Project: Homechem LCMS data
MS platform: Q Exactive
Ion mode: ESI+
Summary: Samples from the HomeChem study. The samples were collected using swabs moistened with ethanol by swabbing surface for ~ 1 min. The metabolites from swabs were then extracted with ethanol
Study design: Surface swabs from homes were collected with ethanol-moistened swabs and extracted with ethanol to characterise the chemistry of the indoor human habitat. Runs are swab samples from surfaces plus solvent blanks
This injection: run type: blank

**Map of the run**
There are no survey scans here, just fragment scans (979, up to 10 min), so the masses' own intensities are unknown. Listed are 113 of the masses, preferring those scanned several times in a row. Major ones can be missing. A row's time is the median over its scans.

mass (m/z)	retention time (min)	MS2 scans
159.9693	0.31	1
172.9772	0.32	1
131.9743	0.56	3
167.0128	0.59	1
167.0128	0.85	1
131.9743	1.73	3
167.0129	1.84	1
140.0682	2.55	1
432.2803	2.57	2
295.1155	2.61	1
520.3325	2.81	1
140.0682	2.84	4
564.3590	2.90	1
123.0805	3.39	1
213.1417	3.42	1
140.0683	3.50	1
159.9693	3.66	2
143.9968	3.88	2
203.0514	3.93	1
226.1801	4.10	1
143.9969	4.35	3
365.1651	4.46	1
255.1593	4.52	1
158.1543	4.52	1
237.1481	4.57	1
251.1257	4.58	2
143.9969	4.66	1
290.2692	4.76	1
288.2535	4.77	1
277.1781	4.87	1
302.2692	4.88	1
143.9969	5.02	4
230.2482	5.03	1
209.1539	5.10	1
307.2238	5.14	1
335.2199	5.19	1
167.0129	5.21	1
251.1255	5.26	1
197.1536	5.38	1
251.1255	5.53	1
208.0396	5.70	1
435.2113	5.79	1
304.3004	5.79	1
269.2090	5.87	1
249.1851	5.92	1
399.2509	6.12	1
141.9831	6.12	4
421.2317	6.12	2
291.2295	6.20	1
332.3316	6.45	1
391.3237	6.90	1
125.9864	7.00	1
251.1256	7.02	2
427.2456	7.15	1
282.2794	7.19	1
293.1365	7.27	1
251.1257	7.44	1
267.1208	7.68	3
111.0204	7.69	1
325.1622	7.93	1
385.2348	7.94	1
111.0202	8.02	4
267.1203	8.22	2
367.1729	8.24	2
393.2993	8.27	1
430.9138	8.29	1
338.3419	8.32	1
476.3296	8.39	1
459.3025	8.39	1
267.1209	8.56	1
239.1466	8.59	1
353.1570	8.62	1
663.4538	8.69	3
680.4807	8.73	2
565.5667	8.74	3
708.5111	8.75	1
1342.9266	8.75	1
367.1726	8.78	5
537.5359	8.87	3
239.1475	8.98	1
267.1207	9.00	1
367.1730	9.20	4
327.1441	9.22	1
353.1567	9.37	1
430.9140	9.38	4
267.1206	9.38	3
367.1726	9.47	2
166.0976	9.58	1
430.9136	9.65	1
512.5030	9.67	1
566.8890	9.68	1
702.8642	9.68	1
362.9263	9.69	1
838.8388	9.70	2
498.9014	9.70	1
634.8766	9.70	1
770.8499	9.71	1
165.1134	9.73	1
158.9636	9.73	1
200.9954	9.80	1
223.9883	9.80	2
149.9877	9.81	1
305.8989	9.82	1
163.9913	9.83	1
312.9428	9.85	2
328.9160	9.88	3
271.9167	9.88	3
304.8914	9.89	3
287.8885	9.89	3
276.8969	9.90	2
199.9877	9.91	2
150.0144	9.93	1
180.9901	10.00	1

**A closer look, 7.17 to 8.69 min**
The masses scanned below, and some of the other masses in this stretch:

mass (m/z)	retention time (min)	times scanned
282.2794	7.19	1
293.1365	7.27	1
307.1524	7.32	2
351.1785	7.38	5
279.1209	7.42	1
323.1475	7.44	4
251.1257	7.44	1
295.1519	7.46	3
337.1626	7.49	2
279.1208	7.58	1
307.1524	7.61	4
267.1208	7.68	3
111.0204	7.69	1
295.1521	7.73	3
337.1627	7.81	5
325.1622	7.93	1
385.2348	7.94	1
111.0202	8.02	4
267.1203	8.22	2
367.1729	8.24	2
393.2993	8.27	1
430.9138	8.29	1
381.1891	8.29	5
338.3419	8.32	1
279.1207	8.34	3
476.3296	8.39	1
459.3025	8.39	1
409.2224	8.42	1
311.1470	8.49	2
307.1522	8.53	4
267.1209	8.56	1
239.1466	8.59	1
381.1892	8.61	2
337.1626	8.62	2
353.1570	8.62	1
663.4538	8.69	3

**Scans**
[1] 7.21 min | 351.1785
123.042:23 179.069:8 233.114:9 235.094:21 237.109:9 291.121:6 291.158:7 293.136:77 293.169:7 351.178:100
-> Likely formula C17H28O6 ([M+Na]+, ion C17H28NaO6+). (p = 0.86).
Annotated peaks:
  351.178 C17H28NaO6+ precursor
  293.136 C14H22NaO5+ (loss of C3H6O)
  291.121 C14H20NaO5+ (loss of C3H8O)
  237.109 C11H18NaO4+ (loss of C6H10O2)
  235.094 C11H16NaO4+ (loss of C6H12O2)
  233.114 C12H18NaO3+ (loss of C5H10O3)
  179.069 C8H12NaO3+ (loss of C9H16O3)
  123.042 C5H8NaO2+

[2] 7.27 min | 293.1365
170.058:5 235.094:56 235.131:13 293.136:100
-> Tentative composition C14H22NaO5+. (p = 0.81).
Annotated peaks:
  293.136 C14H22NaO5+ precursor
  235.131 C12H20NaO3+ (loss of C2H2O2)
  235.094 C11H16NaO4+ (loss of C3H6O)

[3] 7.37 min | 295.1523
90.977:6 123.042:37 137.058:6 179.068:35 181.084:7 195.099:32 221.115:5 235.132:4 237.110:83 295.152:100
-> Likely formula C14H24O5 ([M+Na]+, ion C14H24NaO5+). (p = 0.82).
Annotated peaks:
  295.152 C14H24NaO5+ precursor
  237.110 C11H18NaO4+ (loss of C3H6O)
  235.132 C12H20NaO3+ (loss of C2H4O2)
  221.115 C11H18NaO3+ (loss of C3H6O2)
  195.099 C9H16NaO3+ (loss of C5H8O2)
  181.084 C8H14NaO3+ (loss of C6H10O2)
  179.068 C8H12NaO3+ (loss of C6H12O2)
  137.058 C6H10NaO2+ (loss of C8H14O3)
  123.042 C5H8NaO2+ (loss of C9H16O3)
Structure candidates for C14H24O5 [M+Na]+, most likely first:
  CC(CC1COC(C)(C)O1)C1OC(C)(C)OC1C=O, p=0.10
  CC=CC1OC(C)(C)OC1C(O)C1COC(C)(C)O1, p=0.05
  none of these, p=0.85

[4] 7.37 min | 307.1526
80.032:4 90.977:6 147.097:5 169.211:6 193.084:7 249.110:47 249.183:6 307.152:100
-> Ion formula C15H24NaO5+; adduct and structure open. A better scan would help confirm this. (p = 0.92).
Annotated peaks:
  307.152 C15H24NaO5+ precursor
  249.110 C12H18NaO4+ (loss of C3H6O)
  193.084 C9H14NaO3+ (loss of C6H10O2)

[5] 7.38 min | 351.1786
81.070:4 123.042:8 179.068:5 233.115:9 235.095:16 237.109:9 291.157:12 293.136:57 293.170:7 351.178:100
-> Likely formula C17H28O6 ([M+Na]+, ion C17H28NaO6+). (p = 0.83).
Annotated peaks:
  351.178 C17H28NaO6+ precursor
  291.157 C15H24NaO4+ (loss of C2H4O2)
  237.109 C11H18NaO4+ (loss of C6H10O2)
  235.095 C11H16NaO4+ (loss of C6H12O2)
  233.115 C12H18NaO3+ (loss of C5H10O3)
  179.068 C8H12NaO3+ (loss of C9H16O3)
  123.042 C5H8NaO2+
  81.070 C6H9+

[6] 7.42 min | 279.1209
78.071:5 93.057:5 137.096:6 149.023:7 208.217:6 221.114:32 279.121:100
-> Tentative composition C13H20NaO5+. A better scan would help confirm this. (p = 0.67).
Annotated peaks:
  279.121 C13H20NaO5+ precursor
  221.114 C11H18NaO3+ (loss of C2H2O2)
  149.023 C8H5O3+
  137.096 C9H13O+ (loss of C4H7NaO4)
Structure candidates for C13H20O5 [M+Na]+, most likely first:
  Tricladic acid A, C=C(C(=O)O)C(=CCCCCCC(C)O)C(=O)O, p=0.08
  Tricladic acid C, C=C(C(=O)O)C(=CCCCCCCCO)C(=O)O, p=0.03
  none of these, p=0.89

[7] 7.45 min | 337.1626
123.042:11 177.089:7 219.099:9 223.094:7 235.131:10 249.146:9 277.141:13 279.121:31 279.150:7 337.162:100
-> Likely formula C16H26O6 ([M+Na]+, ion C16H26NaO6+). (p = 0.81).
Annotated peaks:
  337.162 C16H26NaO6+ precursor
  279.121 C13H20NaO5+ (loss of C3H6O)
  277.141 C14H22NaO4+ (loss of C2H4O2)
  249.146 C13H22NaO3+ (loss of C3H4O3)
  235.131 C12H20NaO3+ (loss of C4H6O3)
  223.094 C10H16NaO4+ (loss of C6H10O2)
  219.099 C11H16NaO3+ (loss of C5H10O3)
  177.089 C9H14NaO2+ (loss of C7H12O4)
  123.042 C5H8NaO2+

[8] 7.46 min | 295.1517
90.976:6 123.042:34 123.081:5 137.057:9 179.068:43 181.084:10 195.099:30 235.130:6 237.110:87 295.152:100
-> Likely formula C14H24O5 ([M+Na]+, ion C14H24NaO5+). (p = 0.81).
Annotated peaks:
  295.152 C14H24NaO5+ precursor
  237.110 C11H18NaO4+ (loss of C3H6O)
  235.130 C12H20NaO3+ (loss of C2H4O2)
  195.099 C9H16NaO3+ (loss of C5H8O2)
  181.084 C8H14NaO3+ (loss of C6H10O2)
  179.068 C8H12NaO3+ (loss of C6H12O2)
  137.057 C6H10NaO2+ (loss of C8H14O3)
  123.081 C8H11O+ (loss of C6H13NaO4)
  123.042 C5H8NaO2+ (loss of C9H16O3)
Structure candidates for C14H24O5 [M+Na]+, most likely first:
  CC(CC1COC(C)(C)O1)C1OC(C)(C)OC1C=O, p=0.10
  CC=CC1OC(C)(C)OC1C(O)C1COC(C)(C)O1, p=0.05
  none of these, p=0.85

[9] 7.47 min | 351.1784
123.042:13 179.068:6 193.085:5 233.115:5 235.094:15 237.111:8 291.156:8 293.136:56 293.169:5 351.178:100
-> Likely formula C17H28O6 ([M+Na]+, ion C17H28NaO6+). (p = 0.85).
Annotated peaks:
  351.178 C17H28NaO6+ precursor
  293.136 C14H22NaO5+ (loss of C3H6O)
  291.156 C15H24NaO4+ (loss of C2H4O2)
  235.094 C11H16NaO4+ (loss of C6H12O2)
  233.115 C12H18NaO3+ (loss of C5H10O3)
  179.068 C8H12NaO3+ (loss of C9H16O3)
  123.042 C5H8NaO2+

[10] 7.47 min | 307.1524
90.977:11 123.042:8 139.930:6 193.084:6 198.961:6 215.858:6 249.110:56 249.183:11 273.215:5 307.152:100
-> Ion formula C15H24NaO5+; adduct and structure open. A better scan would help confirm this. (p = 0.90).
Annotated peaks:
  307.152 C15H24NaO5+ precursor
  249.110 C12H18NaO4+ (loss of C3H6O)
  193.084 C9H14NaO3+ (loss of C6H10O2)
  123.042 C5H8NaO2+ (loss of C10H16O3)

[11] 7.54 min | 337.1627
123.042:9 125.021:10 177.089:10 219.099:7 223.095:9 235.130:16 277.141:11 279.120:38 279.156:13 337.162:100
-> Likely formula C16H26O6 ([M+Na]+, ion C16H26NaO6+). (p = 0.82).
Annotated peaks:
  337.162 C16H26NaO6+ precursor
  279.156 C14H24NaO4+ (loss of C2H2O2)
  279.120 C13H20NaO5+ (loss of C3H6O)
  277.141 C14H22NaO4+ (loss of C2H4O2)
  235.130 C12H20NaO3+ (loss of C4H6O3)
  219.099 C11H16NaO3+ (loss of C5H10O3)
  177.089 C9H14NaO2+ (loss of C7H12O4)
  125.021 C4H6NaO3+
  123.042 C5H8NaO2+

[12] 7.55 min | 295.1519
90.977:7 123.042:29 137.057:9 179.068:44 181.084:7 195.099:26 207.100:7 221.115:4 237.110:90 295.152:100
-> Likely formula C14H24O5 ([M+Na]+, ion C14H24NaO5+). (p = 0.82).
Annotated peaks:
  295.152 C14H24NaO5+ precursor
  237.110 C11H18NaO4+ (loss of C3H6O)
  221.115 C11H18NaO3+ (loss of C3H6O2)
  195.099 C9H16NaO3+ (loss of C5H8O2)
  181.084 C8H14NaO3+ (loss of C6H10O2)
  179.068 C8H12NaO3+ (loss of C6H12O2)
  137.057 C6H10NaO2+ (loss of C8H14O3)
  123.042 C5H8NaO2+ (loss of C9H16O3)
Structure candidates for C14H24O5 [M+Na]+, most likely first:
  CC(CC1COC(C)(C)O1)C1OC(C)(C)OC1C=O, p=0.10
  CC=CC1OC(C)(C)OC1C(O)C1COC(C)(C)O1, p=0.05
  none of these, p=0.85

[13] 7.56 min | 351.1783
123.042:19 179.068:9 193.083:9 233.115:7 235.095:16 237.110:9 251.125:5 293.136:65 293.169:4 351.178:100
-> Likely formula C17H28O6 ([M+Na]+, ion C17H28NaO6+). (p = 0.85).
Annotated peaks:
  351.178 C17H28NaO6+ precursor
  293.136 C14H22NaO5+ (loss of C3H6O)
  251.125 C12H20NaO4+ (loss of C5H8O2)
  237.110 C11H18NaO4+ (loss of C6H10O2)
  235.095 C11H16NaO4+ (loss of C6H12O2)
  233.115 C12H18NaO3+ (loss of C5H10O3)
  193.083 C9H14NaO3+ (loss of C8H14O3)
  179.068 C8H12NaO3+ (loss of C9H16O3)
  123.042 C5H8NaO2+

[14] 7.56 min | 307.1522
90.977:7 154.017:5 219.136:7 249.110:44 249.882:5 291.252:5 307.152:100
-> Likely formula C15H24O5 ([M+Na]+, ion C15H24NaO5+). A better scan would help confirm this. (p = 0.87).
Annotated peaks:
  307.152 C15H24NaO5+ precursor
  249.110 C12H18NaO4+ (loss of C3H6O)
  219.136 C12H20NaO2+ (loss of C3H4O3)

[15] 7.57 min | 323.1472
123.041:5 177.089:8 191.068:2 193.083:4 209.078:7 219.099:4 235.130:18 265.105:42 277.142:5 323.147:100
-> Likely formula C15H24O6 ([M+Na]+, ion C15H24NaO6+). (p = 0.87).
Annotated peaks:
  323.147 C15H24NaO6+ precursor
  277.142 C14H22NaO4+ (loss of CH2O2)
  265.105 C12H18NaO5+ (loss of C3H6O)
  235.130 C12H20NaO3+ (loss of C3H4O3)
  219.099 C11H16NaO3+ (loss of C4H8O3)
  209.078 C9H14NaO4+ (loss of C6H10O2)
  193.083 C9H14NaO3+ (loss of C6H10O3)
  191.068 C9H12NaO3+ (loss of C6H12O3)
  177.089 C9H14NaO2+ (loss of C6H10O4)
  123.041 C5H8NaO2+

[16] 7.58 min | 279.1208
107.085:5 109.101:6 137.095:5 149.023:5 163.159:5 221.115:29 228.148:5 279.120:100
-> Tentative composition C13H20NaO5+. (p = 0.70).
Annotated peaks:
  279.120 C13H20NaO5+ precursor
  221.115 C11H18NaO3+ (loss of C2H2O2)
  149.023 C8H5O3+
  137.095 C9H13O+ (loss of C4H7NaO4)
  109.101 C8H13+ (loss of C5H7NaO5)
  107.085 C8H11+ (loss of C5H9NaO5)
Structure candidates for C13H20O5 [M+Na]+, most likely first:
  Tricladic acid A, C=C(C(=O)O)C(=CCCCCCC(C)O)C(=O)O, p=0.12
  Tricladic acid C, C=C(C(=O)O)C(=CCCCCCCCO)C(=O)O, p=0.05
  Tricladic acid B, C=C(C(=O)O)C(=CCCCCC(O)CC)C(=O)O, p=0.04
  none of these, p=0.79

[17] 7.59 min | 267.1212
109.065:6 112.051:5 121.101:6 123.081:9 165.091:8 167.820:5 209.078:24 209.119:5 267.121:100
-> Tentative composition C12H20NaO5+. This ion alone may not settle the call. (p = 0.71).
Annotated peaks:
  267.121 C12H20NaO5+ precursor
  209.078 C9H14NaO4+ (loss of C3H6O)
  165.091 C10H13O2+
  123.081 C8H11O+ (loss of C4H9NaO4)
  121.101 C9H13+ (loss of C3H7NaO5)
  109.065 C7H9O+ (loss of C5H11NaO4)

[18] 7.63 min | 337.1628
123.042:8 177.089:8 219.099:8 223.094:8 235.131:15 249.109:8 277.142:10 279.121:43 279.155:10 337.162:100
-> Likely formula C16H26O6 ([M+Na]+, ion C16H26NaO6+). (p = 0.83).
Annotated peaks:
  337.162 C16H26NaO6+ precursor
  279.155 C14H24NaO4+ (loss of C2H2O2)
  279.121 C13H20NaO5+ (loss of C3H6O)
  277.142 C14H22NaO4+ (loss of C2H4O2)
  249.109 C12H18NaO4+ (loss of C4H8O2)
  235.131 C12H20NaO3+ (loss of C4H6O3)
  223.094 C10H16NaO4+ (loss of C6H10O2)
  219.099 C11H16NaO3+ (loss of C5H10O3)
  177.089 C9H14NaO2+ (loss of C7H12O4)
  123.042 C5H8NaO2+

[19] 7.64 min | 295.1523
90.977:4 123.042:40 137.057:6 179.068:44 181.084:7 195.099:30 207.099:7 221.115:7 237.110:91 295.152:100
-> Likely formula C14H24O5 ([M+Na]+, ion C14H24NaO5+). (p = 0.82).
Annotated peaks:
  295.152 C14H24NaO5+ precursor
  237.110 C11H18NaO4+ (loss of C3H6O)
  221.115 C11H18NaO3+ (loss of C3H6O2)
  207.099 C10H16NaO3+ (loss of C4H8O2)
  195.099 C9H16NaO3+ (loss of C5H8O2)
  181.084 C8H14NaO3+ (loss of C6H10O2)
  179.068 C8H12NaO3+ (loss of C6H12O2)
  137.057 C6H10NaO2+ (loss of C8H14O3)
  123.042 C5H8NaO2+ (loss of C9H16O3)
Structure candidates for C14H24O5 [M+Na]+, most likely first:
  CC(CC1COC(C)(C)O1)C1OC(C)(C)OC1C=O, p=0.10
  CC=CC1OC(C)(C)OC1C(O)C1COC(C)(C)O1, p=0.05
  none of these, p=0.85

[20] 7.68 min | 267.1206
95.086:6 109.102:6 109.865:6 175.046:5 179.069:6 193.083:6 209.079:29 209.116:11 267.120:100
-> Tentative composition C12H20NaO5+. (p = 0.69).
Annotated peaks:
  267.120 C12H20NaO5+ precursor
  209.116 C12H17O3+
  209.079 C9H14NaO4+ (loss of C3H6O)
  193.083 C9H14NaO3+ (loss of C3H6O2)
  179.069 C8H12NaO3+ (loss of C4H8O2)
  109.102 C8H13+ (loss of C4H7NaO5)
  95.086 C7H11+ (loss of C5H9NaO5)

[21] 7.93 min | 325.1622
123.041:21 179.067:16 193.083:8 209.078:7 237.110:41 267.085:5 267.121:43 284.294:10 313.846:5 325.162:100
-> Ion formula C15H26NaO6+; adduct and structure open. This ion alone may not settle the call. (p = 0.95).
Annotated peaks:
  325.162 C15H26NaO6+ precursor
  267.121 C12H20NaO5+ (loss of C3H6O)
  267.085 C11H16NaO6+ (loss of C4H10)
  237.110 C11H18NaO4+ (loss of C4H8O2)
  209.078 C9H14NaO4+ (loss of C6H12O2)
  193.083 C9H14NaO3+ (loss of C6H12O3)
  179.067 C8H12NaO3+ (loss of C7H14O3)
  123.041 C5H8NaO2+

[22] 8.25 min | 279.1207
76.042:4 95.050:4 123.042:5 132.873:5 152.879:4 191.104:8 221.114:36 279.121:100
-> Tentative composition C13H20NaO5+. This ion alone may not settle the call. (p = 0.69).
Annotated peaks:
  279.121 C13H20NaO5+ precursor
  221.114 C11H18NaO3+ (loss of C2H2O2)
  191.104 C10H16NaO2+ (loss of C3H4O3)
  123.042 C5H8NaO2+ (loss of C8H12O3)
  95.050 C6H7O+ (loss of C7H13NaO4)

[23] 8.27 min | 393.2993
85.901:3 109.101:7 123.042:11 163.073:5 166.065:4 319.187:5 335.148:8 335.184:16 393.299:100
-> Tentative composition C22H42NaO4+. This ion alone may not settle the call.

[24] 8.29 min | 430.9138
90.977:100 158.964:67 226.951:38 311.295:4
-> Reads as salt cluster ion. (p = 0.84)

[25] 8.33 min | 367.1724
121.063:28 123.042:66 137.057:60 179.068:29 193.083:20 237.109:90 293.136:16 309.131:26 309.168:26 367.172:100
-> Likely formula C17H28O7 ([M+Na]+, ion C17H28NaO7+). (p = 0.82).
Annotated peaks:
  367.172 C17H28NaO7+ precursor
  309.131 C14H22NaO6+ (loss of C3H6O)
  293.136 C14H22NaO5+ (loss of C3H6O2)
  237.109 C11H18NaO4+ (loss of C6H10O3)
  193.083 C9H14NaO3+ (loss of C8H14O4)
  179.068 C8H12NaO3+ (loss of C9H16O4)
  137.057 C6H10NaO2+
  123.042 C5H8NaO2+
  121.063 C6H10NaO+

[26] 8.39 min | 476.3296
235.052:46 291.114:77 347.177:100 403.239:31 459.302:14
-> [M+NH4]+ of C28H43O3P; best candidate, uncertain: bis(2,4-ditert-butylphenyl) hydrogen phosphite, CC(C)(C)c1ccc(OP(O)Oc2ccc(C(C)(C)C)cc2C(C)(C)C)c(C(C)(C)C)c1. (p = 0.56). Likely class: Benzene and substituted derivatives.
Annotated peaks:
  459.302 C28H44O3P+ (loss of NH3)
  403.239 C24H36O3P+ (loss of C4H11N)
  347.177 C20H28O3P+ (loss of C8H19N)
  291.114 C16H20O3P+ (loss of C12H27N)
  235.052 C12H12O3P+
Structure candidates for C28H43O3P [M+NH4]+, most likely first:
  bis(2,4-ditert-butylphenyl) hydrogen phosphite, CC(C)(C)c1ccc(OP(O)Oc2ccc(C(C)(C)C)cc2C(C)(C)C)c(C(C)(C)C)c1, p=0.56
  none of these, p=0.44

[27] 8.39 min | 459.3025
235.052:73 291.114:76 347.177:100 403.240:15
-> Elutes with scan 26, and together they fit one molecule, C28H43O3P, as [M+NH4]+ there and [M+H]+ here. The ion is then C28H44O3P+.
Annotated peaks:
  403.240 C24H36O3P+ (loss of C4H8)
  347.177 C20H28O3P+ (loss of C8H16)
  291.114 C16H20O3P+ (loss of C12H24)
  235.052 C12H12O3P+
Structure candidates for C28H43O3P [M+H]+, most likely first:
  bis(2,4-ditert-butylphenyl) hydrogen phosphite, CC(C)(C)c1ccc(OP(O)Oc2ccc(C(C)(C)C)cc2C(C)(C)C)c(C(C)(C)C)c1, p=0.49
  bis(3,5-ditert-butylphenyl) hydrogen phosphite, CC(C)(C)c1cc(OP(O)Oc2cc(C(C)(C)C)cc(C(C)(C)C)c2)cc(C(C)(C)C)c1, p=0.03
  bis(3,4-ditert-butylphenyl) hydrogen phosphite, CC(C)(C)c1ccc(OP(O)Oc2ccc(C(C)(C)C)c(C(C)(C)C)c2)cc1C(C)(C)C, p=0.03
  none of these, p=0.45

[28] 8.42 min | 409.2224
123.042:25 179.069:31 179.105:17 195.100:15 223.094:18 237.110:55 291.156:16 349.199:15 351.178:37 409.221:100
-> Tentative composition C20H34NaO7+. A better scan would help confirm this. (p = 0.78).
Annotated peaks:
  409.221 C20H34NaO7+ precursor
  349.199 C18H30NaO5+ (loss of C2H4O2)
  291.156 C15H24NaO4+ (loss of C5H10O3)
  237.110 C11H18NaO4+ (loss of C9H16O3)
  223.094 C10H16NaO4+ (loss of C10H18O3)
  195.100 C9H16NaO3+
  179.105 C9H16NaO2+
  179.069 C8H12NaO3+
  123.042 C5H8NaO2+

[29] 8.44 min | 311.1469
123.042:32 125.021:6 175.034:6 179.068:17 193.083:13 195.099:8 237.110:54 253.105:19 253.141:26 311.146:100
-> Likely formula C14H24O6 ([M+Na]+, ion C14H24NaO6+). (p = 0.94).
Annotated peaks:
  311.146 C14H24NaO6+ precursor
  253.141 C12H22NaO4+ (loss of C2H2O2)
  253.105 C11H18NaO5+ (loss of C3H6O)
  237.110 C11H18NaO4+ (loss of C3H6O2)
  195.099 C9H16NaO3+ (loss of C5H8O3)
  193.083 C9H14NaO3+ (loss of C5H10O3)
  179.068 C8H12NaO3+ (loss of C6H12O3)
  125.021 C4H6NaO3+ (loss of C10H18O3)
  123.042 C5H8NaO2+ (loss of C9H16O4)

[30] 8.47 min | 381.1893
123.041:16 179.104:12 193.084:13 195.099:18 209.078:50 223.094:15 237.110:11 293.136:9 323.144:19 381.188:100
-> Likely formula C18H30O7 ([M+Na]+, ion C18H30NaO7+). (p = 0.93).
Annotated peaks:
  381.188 C18H30NaO7+ precursor
  237.110 C11H18NaO4+ (loss of C7H12O3)
  223.094 C10H16NaO4+ (loss of C8H14O3)
  209.078 C9H14NaO4+ (loss of C9H16O3)
  195.099 C9H16NaO3+ (loss of C9H14O4)
  193.084 C9H14NaO3+ (loss of C9H16O4)
  179.104 C9H16NaO2+
  123.041 C5H8NaO2+

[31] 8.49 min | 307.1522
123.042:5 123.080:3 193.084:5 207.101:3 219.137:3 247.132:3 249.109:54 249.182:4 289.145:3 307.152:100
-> Likely formula C15H24O5 ([M+Na]+, ion C15H24NaO5+). (p = 0.93).
Annotated peaks:
  307.152 C15H24NaO5+ precursor
  249.109 C12H18NaO4+ (loss of C3H6O)
  247.132 C13H20NaO3+ (loss of C2H4O2)
  219.137 C14H19O2+
  207.101 C12H15O3+
  193.084 C9H14NaO3+ (loss of C6H10O2)
  123.080 C8H11O+ (loss of C7H13NaO4)
  123.042 C5H8NaO2+ (loss of C10H16O3)

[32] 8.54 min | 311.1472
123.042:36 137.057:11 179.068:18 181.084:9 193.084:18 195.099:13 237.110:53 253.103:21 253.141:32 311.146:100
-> Likely formula C14H24O6 ([M+Na]+, ion C14H24NaO6+). (p = 0.94).
Annotated peaks:
  311.146 C14H24NaO6+ precursor
  253.141 C12H22NaO4+ (loss of C2H2O2)
  253.103 C11H18NaO5+ (loss of C3H6O)
  237.110 C11H18NaO4+ (loss of C3H6O2)
  195.099 C9H16NaO3+ (loss of C5H8O3)
  193.084 C9H14NaO3+ (loss of C5H10O3)
  181.084 C8H14NaO3+ (loss of C6H10O3)
  179.068 C8H12NaO3+ (loss of C6H12O3)
  137.057 C6H10NaO2+ (loss of C8H14O4)
  123.042 C5H8NaO2+ (loss of C9H16O4)

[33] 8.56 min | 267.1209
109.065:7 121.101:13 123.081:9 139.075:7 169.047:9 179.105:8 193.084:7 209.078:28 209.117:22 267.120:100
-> Tentative composition C12H20NaO5+. The call may need more than this one scan. (p = 0.66).
Annotated peaks:
  267.120 C12H20NaO5+ precursor
  209.117 C12H17O3+
  209.078 C9H14NaO4+ (loss of C3H6O)
  193.084 C9H14NaO3+ (loss of C3H6O2)
  179.105 C9H16NaO2+ (loss of C3H4O3)
  169.047 C6H10NaO4+ (loss of C6H10O)
  139.075 C8H11O2+ (loss of C4H9NaO3)
  123.081 C8H11O+ (loss of C4H9NaO4)
  121.101 C9H13+ (loss of C3H7NaO5)
  109.065 C7H9O+ (loss of C5H11NaO4)

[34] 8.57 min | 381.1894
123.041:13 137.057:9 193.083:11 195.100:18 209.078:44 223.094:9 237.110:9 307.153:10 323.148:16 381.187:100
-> Likely formula C18H30O7 ([M+Na]+, ion C18H30NaO7+). (p = 0.92).
Annotated peaks:
  381.187 C18H30NaO7+ precursor
  237.110 C11H18NaO4+ (loss of C7H12O3)
  223.094 C10H16NaO4+ (loss of C8H14O3)
  209.078 C9H14NaO4+ (loss of C9H16O3)
  195.100 C9H16NaO3+ (loss of C9H14O4)
  193.083 C9H14NaO3+ (loss of C9H16O4)
  137.057 C6H10NaO2+
  123.041 C5H8NaO2+

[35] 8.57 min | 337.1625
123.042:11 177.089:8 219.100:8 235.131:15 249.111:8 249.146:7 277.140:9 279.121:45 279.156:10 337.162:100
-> Likely formula C16H26O6 ([M+Na]+, ion C16H26NaO6+). (p = 0.83).
Annotated peaks:
  337.162 C16H26NaO6+ precursor
  279.156 C14H24NaO4+ (loss of C2H2O2)
  279.121 C13H20NaO5+ (loss of C3H6O)
  277.140 C14H22NaO4+ (loss of C2H4O2)
  249.146 C13H22NaO3+ (loss of C3H4O3)
  235.131 C12H20NaO3+ (loss of C4H6O3)
  219.100 C11H16NaO3+ (loss of C5H10O3)
  177.089 C9H14NaO2+ (loss of C7H12O4)
  123.042 C5H8NaO2+

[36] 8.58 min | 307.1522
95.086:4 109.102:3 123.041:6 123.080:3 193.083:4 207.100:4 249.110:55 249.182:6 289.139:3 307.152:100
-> Likely formula C15H24O5 ([M+Na]+, ion C15H24NaO5+). (p = 0.91).
Annotated peaks:
  307.152 C15H24NaO5+ precursor
  249.110 C12H18NaO4+ (loss of C3H6O)
  193.083 C9H14NaO3+ (loss of C6H10O2)
  123.080 C8H11O+ (loss of C7H13NaO4)
  123.041 C5H8NaO2+ (loss of C10H16O3)
  109.102 C8H13+ (loss of C7H11NaO5)
  95.086 C7H11+

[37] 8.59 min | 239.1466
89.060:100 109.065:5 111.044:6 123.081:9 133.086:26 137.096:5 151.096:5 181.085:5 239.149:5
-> No confident match or formula.

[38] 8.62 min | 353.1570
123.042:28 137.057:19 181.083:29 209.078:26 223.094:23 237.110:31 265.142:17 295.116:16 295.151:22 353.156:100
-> Tentative composition C16H26NaO7+. (p = 0.57).
Annotated peaks:
  353.156 C16H26NaO7+ precursor
  295.151 C14H24NaO5+ (loss of C2H2O2)
  237.110 C11H18NaO4+ (loss of C5H8O3)
  223.094 C10H16NaO4+ (loss of C6H10O3)
  209.078 C9H14NaO4+ (loss of C7H12O3)
  181.083 C8H14NaO3+ (loss of C8H12O4)
  137.057 C6H10NaO2+
  123.042 C5H8NaO2+

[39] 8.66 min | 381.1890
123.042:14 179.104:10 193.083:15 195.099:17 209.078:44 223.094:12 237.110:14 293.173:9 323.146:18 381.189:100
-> Likely formula C18H30O7 ([M+Na]+, ion C18H30NaO7+). (p = 0.94).
Annotated peaks:
  381.189 C18H30NaO7+ precursor
  323.146 C15H24NaO6+ (loss of C3H6O)
  293.173 C15H26NaO4+ (loss of C3H4O3)
  237.110 C11H18NaO4+ (loss of C7H12O3)
  223.094 C10H16NaO4+ (loss of C8H14O3)
  209.078 C9H14NaO4+ (loss of C9H16O3)
  195.099 C9H16NaO3+ (loss of C9H14O4)
  193.083 C9H14NaO3+ (loss of C9H16O4)
  179.104 C9H16NaO2+
  123.042 C5H8NaO2+

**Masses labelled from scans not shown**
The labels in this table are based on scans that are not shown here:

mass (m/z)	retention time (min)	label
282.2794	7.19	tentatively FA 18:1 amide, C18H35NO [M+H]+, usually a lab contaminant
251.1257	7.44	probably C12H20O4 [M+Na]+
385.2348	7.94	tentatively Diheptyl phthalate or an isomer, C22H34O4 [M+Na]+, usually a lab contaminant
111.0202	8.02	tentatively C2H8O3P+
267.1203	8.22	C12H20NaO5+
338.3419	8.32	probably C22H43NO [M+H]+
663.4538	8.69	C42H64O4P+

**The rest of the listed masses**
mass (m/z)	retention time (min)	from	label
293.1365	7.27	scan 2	tentatively C14H22NaO5+
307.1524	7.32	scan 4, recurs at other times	probably C15H24NaO5+ (perhaps background, or a peak's tail)
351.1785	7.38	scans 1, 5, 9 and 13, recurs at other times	probably C17H28O6 [M+Na]+ (perhaps background, or a peak's tail)
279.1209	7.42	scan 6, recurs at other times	tentatively C13H20NaO5+ (perhaps background, or a peak's tail)
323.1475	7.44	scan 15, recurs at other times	probably C15H24O6 [M+Na]+ (perhaps background, or a peak's tail)
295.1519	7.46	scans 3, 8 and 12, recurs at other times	probably C14H24O5 [M+Na]+ (perhaps background, or a peak's tail)
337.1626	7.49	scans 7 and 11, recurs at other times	probably C16H26O6 [M+Na]+ (perhaps background, or a peak's tail)
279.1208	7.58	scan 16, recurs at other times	tentatively C13H20NaO5+ (perhaps background, or a peak's tail)
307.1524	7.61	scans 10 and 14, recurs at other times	probably C15H24O5 [M+Na]+ (perhaps background, or a peak's tail)
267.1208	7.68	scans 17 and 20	tentatively C12H20NaO5+
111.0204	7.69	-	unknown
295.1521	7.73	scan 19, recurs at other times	probably C14H24O5 [M+Na]+ (perhaps background, or a peak's tail)
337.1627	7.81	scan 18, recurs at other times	probably C16H26O6 [M+Na]+ (perhaps background, or a peak's tail)
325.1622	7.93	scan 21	probably C15H26NaO6+
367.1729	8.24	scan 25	probably C17H28O7 [M+Na]+
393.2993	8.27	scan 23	tentatively C22H42NaO4+
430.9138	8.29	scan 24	probably a salt cluster ion
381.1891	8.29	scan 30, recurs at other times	probably C18H30O7 [M+Na]+ (perhaps background, or a peak's tail)
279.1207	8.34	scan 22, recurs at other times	tentatively C13H20NaO5+ (perhaps background, or a peak's tail)
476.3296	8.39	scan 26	tentatively bis(2,4-ditert-butylphenyl) hydrogen phosphite, C28H43O3P [M+NH4]+, usually a lab contaminant
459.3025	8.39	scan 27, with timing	probably [M+H]+ of the molecule that gives 476.3296 (C28H43O3P), usually a lab contaminant
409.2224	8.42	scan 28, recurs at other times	tentatively C20H34NaO7+ (perhaps background, or a peak's tail)
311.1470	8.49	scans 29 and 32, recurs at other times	probably C14H24O6 [M+Na]+ (perhaps background, or a peak's tail)
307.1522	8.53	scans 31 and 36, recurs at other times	probably C15H24O5 [M+Na]+ (perhaps background, or a peak's tail)
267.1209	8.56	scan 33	tentatively C12H20NaO5+
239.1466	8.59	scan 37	unknown
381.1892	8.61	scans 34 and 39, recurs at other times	probably C18H30O7 [M+Na]+ (perhaps background, or a peak's tail)
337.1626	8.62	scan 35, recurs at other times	probably C16H26O6 [M+Na]+ (perhaps background, or a peak's tail)
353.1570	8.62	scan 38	tentatively C16H26NaO7+

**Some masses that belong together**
- At 8.39 min, 2 masses probably come from one molecule, tentatively bis(2,4-ditert-butylphenyl) hydrogen phosphite (C28H43O3P), usually a lab contaminant: 476.3296 [M+NH4]+ and 459.3025 [M+H]+.